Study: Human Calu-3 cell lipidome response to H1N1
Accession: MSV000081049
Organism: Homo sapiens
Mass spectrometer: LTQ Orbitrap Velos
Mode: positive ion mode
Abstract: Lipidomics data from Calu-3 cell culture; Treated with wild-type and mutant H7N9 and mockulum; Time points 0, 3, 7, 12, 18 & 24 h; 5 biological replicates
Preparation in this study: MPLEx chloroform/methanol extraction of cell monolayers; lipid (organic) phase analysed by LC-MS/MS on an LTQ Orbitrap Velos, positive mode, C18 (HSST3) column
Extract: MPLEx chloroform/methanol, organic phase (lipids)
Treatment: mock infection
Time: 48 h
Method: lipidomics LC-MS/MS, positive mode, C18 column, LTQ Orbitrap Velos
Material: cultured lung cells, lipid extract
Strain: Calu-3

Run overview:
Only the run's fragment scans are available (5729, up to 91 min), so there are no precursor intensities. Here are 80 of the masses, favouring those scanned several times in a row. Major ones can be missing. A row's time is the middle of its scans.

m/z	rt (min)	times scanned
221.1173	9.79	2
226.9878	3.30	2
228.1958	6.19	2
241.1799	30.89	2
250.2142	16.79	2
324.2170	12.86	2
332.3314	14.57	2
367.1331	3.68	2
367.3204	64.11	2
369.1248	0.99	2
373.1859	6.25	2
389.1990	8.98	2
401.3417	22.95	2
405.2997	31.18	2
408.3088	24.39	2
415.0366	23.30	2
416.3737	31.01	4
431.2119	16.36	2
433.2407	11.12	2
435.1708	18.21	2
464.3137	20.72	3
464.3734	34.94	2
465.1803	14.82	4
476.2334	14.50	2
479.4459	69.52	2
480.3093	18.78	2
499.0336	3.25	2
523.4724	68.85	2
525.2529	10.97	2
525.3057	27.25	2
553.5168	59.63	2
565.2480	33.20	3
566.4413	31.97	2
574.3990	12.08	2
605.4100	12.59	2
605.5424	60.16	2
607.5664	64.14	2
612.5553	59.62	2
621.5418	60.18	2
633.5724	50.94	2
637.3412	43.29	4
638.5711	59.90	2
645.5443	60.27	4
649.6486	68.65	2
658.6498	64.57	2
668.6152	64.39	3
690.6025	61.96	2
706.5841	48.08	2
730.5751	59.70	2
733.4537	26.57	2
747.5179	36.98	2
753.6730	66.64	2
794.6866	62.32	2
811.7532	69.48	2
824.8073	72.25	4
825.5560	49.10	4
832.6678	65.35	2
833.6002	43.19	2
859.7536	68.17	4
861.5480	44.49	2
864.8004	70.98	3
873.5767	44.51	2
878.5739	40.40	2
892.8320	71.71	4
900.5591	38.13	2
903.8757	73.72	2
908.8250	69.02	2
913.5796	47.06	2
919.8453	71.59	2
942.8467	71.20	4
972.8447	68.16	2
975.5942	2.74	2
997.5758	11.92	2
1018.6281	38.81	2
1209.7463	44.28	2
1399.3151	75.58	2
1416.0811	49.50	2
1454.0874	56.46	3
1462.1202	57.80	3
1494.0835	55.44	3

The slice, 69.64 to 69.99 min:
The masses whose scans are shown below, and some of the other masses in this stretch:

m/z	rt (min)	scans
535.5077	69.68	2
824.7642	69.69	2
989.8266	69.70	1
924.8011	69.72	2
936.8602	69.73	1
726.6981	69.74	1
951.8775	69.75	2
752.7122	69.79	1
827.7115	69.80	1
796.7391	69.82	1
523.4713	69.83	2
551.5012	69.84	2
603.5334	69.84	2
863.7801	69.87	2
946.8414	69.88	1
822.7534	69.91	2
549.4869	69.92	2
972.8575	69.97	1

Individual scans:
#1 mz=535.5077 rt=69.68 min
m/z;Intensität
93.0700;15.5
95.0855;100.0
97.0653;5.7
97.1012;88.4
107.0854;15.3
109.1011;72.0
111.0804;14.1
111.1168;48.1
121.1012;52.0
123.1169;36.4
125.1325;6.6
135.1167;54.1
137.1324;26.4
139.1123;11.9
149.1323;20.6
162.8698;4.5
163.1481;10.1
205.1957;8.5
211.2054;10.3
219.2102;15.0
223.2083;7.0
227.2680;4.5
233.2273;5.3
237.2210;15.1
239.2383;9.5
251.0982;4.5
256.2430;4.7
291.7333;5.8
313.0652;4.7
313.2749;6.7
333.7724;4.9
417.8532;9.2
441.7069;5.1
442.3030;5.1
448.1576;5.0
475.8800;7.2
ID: Tentative composition C35H67O3+. (p = 0.58).
Fragment ions: 93.0700 C7H9+; 95.0855 C7H11+; 97.0653 C6H9O+; 97.1012 C7H13+; 107.0854 C8H11+; 109.1011 C8H13+; 111.0804 C7H11O+; 111.1168 C8H15+; 121.1012 C9H13+; 123.1169 C9H15+; 125.1325 C9H17+; 135.1167 C10H15+; 137.1324 C10H17+; 139.1123 C9H15O+; 149.1323 C11H17+; 163.1481 C12H19+; 205.1957 C15H25+; 211.2054 C14H27O+; 219.2102 C16H27+; 233.2273 C17H29+; 237.2210 C16H29O+; 313.2749 C19H37O3+

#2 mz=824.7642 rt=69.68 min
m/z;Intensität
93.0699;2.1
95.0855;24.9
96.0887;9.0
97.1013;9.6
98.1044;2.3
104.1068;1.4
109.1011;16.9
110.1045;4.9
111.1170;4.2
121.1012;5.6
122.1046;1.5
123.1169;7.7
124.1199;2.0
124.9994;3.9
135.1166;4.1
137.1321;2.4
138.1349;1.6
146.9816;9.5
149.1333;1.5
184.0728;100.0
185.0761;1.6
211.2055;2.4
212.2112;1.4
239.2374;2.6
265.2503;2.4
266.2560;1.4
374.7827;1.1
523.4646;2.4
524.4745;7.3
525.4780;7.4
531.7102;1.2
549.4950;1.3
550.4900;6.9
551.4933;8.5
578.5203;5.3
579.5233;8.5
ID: Small ions: 123.1169 C9H15+, 121.1012 C9H13+, 109.1011 C8H13+, 97.1013 C7H13+, 95.0855 C7H11+.

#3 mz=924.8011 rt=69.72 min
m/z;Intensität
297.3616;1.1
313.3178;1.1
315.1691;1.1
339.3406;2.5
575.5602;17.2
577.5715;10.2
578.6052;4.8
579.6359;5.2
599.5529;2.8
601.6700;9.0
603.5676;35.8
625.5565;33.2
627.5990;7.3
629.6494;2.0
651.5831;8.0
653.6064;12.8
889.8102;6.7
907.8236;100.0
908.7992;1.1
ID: Tentative composition C59H106NO6+.

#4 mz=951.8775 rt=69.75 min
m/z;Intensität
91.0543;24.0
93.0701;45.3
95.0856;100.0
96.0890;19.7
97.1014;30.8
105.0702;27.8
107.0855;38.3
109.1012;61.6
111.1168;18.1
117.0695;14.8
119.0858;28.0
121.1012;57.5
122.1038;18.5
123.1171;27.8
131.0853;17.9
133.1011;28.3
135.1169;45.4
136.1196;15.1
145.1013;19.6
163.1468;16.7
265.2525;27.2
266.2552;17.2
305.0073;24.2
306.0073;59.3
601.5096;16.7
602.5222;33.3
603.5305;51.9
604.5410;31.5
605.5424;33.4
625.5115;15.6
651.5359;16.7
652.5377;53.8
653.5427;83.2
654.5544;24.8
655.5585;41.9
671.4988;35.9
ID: Small ions: 145.1013 C11H13+, 135.1169 C10H15+, 133.1011 C10H13+, 131.0853 C10H11+, 123.1171 C9H15+, 121.1012 C9H13+, 119.0858 C9H11+, 117.0695 C9H9+, 111.1168 C8H15+, 109.1012 C8H13+, 107.0855 C8H11+, 105.0702 C8H9+, 97.1014 C7H13+, 95.0856 C7H11+, 93.0701 C7H9+, 91.0543 C7H7+.

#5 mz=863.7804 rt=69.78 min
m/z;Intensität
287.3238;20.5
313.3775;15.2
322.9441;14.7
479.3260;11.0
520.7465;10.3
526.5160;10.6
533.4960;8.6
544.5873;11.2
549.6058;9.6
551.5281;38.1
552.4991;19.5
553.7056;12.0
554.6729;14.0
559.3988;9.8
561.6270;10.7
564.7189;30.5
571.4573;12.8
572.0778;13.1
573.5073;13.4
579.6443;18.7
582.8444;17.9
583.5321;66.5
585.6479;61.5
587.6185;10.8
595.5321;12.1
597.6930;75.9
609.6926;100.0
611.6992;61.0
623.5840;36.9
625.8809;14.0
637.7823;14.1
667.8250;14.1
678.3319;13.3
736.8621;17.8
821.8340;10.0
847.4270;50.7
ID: Tentative composition C53H103N2O6+. Another ion of the same compound would help confirm this.

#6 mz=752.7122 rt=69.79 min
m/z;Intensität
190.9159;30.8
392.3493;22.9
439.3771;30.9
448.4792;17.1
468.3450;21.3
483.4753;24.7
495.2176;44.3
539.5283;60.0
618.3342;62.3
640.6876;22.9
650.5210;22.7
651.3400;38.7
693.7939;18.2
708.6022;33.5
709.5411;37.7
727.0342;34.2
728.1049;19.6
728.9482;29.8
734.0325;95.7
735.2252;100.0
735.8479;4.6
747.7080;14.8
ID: Tentative composition C47H94NO5+.

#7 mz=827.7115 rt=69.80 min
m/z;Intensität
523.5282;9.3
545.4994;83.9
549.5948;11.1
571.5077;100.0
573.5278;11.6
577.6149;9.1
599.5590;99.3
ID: Tentative composition C51H96NaO6+.
Fragment ions: 549.5948 C38H77O+; 599.5590 C37H75O5+

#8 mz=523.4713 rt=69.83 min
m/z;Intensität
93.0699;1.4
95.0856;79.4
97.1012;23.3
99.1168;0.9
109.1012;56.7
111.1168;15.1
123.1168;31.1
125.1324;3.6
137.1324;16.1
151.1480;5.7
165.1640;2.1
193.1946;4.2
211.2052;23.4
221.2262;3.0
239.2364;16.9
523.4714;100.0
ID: The ion is C33H63O4+. (p = 0.96). Likely class: Glycerolipids.
Fragment ions: 95.0856 C7H11+; 97.1012 C7H13+; 109.1012 C8H13+; 111.1168 C8H15+; 123.1168 C9H15+; 125.1324 C9H17+; 137.1324 C10H17+; 151.1480 C11H19+; 193.1946 C14H25+; 211.2052 C14H27O+; 239.2364 C16H31O+; 523.4714 C33H63O4+ (precursor)

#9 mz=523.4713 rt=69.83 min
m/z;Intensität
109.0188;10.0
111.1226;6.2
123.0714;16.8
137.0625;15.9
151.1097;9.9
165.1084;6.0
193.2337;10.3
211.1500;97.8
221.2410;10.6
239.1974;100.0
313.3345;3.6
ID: The ion is C33H63O4+. This scan alone may not settle the call.

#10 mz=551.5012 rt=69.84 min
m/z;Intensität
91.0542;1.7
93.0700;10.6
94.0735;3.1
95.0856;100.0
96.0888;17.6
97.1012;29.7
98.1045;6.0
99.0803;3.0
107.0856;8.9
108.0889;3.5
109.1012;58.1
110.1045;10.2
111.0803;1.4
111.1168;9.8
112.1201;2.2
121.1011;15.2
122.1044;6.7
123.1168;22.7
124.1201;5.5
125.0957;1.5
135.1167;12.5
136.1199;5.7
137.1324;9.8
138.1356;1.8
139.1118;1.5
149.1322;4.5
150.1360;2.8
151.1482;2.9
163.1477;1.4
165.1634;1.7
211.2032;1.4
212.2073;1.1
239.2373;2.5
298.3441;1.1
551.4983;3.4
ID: Small ions: 137.1324 C10H17+, 135.1167 C10H15+, 123.1168 C9H15+, 121.1011 C9H13+, 111.1168 C8H15+, 109.1012 C8H13+, 107.0856 C8H11+, 97.1012 C7H13+, 95.0856 C7H11+, 93.0700 C7H9+. Ranked ion formulas (unconfirmed): C35H67O4+, score 0.15.

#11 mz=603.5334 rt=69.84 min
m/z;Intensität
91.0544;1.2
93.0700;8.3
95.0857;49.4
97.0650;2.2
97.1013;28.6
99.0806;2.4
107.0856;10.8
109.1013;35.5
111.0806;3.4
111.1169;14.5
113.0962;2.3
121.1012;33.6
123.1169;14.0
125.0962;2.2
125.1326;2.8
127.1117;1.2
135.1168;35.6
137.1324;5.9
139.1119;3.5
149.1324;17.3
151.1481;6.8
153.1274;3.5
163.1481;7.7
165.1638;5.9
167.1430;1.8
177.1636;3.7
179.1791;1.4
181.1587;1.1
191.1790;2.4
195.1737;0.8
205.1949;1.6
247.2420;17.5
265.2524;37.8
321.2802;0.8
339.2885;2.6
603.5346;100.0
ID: C39H71O4+; most likely C39H72O5 as [M+H-H2O]+. No structure assigned. (p = 0.96). Likely class: Glycerolipids.
Fragment ions: 93.0700 C7H9+; 95.0857 C7H11+; 97.0650 C6H9O+; 97.1013 C7H13+; 99.0806 C6H11O+; 107.0856 C8H11+; 109.1013 C8H13+; 111.0806 C7H11O+; 111.1169 C8H15+; 113.0962 C7H13O+; 121.1012 C9H13+; 123.1169 C9H15+; 125.0962 C8H13O+; 125.1326 C9H17+; 135.1168 C10H15+; 137.1324 C10H17+; 139.1119 C9H15O+; 149.1324 C11H17+; 151.1481 C11H19+; 153.1274 C10H17O+; 163.1481 C12H19+; 165.1638 C12H21+; 177.1636 C13H21+; 191.1790 C14H23+; 247.2420 C18H31+; 265.2524 C18H33O+; 339.2885 C21H39O3+; 603.5346 C39H71O4+ (precursor)

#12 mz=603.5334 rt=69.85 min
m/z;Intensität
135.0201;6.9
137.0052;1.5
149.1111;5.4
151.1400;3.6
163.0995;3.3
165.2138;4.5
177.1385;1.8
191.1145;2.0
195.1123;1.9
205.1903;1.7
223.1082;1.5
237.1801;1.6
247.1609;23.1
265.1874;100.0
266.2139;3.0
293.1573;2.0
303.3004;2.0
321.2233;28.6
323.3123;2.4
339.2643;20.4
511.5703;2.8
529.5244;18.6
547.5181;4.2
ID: The ion is C39H71O4+. This scan alone may not settle the call.

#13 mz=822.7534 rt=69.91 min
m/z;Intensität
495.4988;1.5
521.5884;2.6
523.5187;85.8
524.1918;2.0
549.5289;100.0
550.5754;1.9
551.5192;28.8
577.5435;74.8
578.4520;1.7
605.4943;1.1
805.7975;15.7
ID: The ion is C51H100NO6+. This scan alone may not settle the call.

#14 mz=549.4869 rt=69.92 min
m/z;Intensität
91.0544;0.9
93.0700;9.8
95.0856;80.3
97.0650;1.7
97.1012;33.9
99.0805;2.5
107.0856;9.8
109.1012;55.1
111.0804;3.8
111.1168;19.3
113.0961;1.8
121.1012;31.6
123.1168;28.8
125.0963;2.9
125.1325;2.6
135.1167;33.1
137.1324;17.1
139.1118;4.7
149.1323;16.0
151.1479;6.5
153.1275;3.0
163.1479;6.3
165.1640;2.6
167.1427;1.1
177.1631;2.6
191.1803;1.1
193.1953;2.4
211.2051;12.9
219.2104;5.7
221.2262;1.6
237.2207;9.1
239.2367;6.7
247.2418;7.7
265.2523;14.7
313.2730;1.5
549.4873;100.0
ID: C35H65O4+; most likely C35H66O5 as [M+H-H2O]+. No structure assigned. (p = 0.92). Likely class: Glycerolipids.
Fragment ions: 93.0700 C7H9+; 95.0856 C7H11+; 97.1012 C7H13+; 107.0856 C8H11+; 109.1012 C8H13+; 111.0804 C7H11O+; 111.1168 C8H15+; 121.1012 C9H13+; 123.1168 C9H15+; 135.1167 C10H15+; 137.1324 C10H17+; 139.1118 C9H15O+; 149.1323 C11H17+; 151.1479 C11H19+; 163.1479 C12H19+; 211.2051 C14H27O+; 219.2104 C16H27+; 237.2207 C16H29O+; 239.2367 C16H31O+; 247.2418 C18H31+; 265.2523 C18H33O+; 549.4873 C35H65O4+ (precursor)

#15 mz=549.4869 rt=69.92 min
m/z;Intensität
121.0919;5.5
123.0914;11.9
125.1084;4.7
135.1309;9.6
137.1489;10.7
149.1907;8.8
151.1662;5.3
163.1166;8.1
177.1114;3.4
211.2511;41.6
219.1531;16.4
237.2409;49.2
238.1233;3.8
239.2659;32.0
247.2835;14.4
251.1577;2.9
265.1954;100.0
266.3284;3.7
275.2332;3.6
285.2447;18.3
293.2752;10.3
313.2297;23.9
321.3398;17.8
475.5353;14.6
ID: The ion is C35H65O4+. This scan alone may not settle the call.

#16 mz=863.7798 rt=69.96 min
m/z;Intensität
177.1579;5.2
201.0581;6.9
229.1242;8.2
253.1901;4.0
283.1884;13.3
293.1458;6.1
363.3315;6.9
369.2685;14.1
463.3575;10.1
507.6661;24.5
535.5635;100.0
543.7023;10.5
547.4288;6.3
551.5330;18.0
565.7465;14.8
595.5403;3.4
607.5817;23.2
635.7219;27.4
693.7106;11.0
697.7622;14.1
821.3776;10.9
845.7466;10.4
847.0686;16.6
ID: Tentative composition C53H103N2O6+. Another ion of the same compound would help confirm this.

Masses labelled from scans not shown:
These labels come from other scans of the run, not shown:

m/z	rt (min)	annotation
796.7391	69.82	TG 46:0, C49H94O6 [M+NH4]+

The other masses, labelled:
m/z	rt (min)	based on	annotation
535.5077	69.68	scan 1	tentatively C35H67O3+
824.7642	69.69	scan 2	not assigned
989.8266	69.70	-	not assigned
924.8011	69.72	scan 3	tentatively C59H106NO6+
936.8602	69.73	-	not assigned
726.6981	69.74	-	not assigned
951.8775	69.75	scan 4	not assigned
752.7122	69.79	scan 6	tentatively C47H94NO5+
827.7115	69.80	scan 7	tentatively C51H96NaO6+
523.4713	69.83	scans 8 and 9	C33H63O4+
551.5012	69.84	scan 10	not assigned
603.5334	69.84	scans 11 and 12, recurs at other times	probably C39H72O5 [M+H-H2O]+ (perhaps background, or a peak's tail)
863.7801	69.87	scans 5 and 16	tentatively C53H103N2O6+
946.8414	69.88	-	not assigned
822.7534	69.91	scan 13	probably C51H100NO6+
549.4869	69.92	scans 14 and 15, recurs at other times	probably C35H66O5 [M+H-H2O]+ (perhaps background, or a peak's tail)
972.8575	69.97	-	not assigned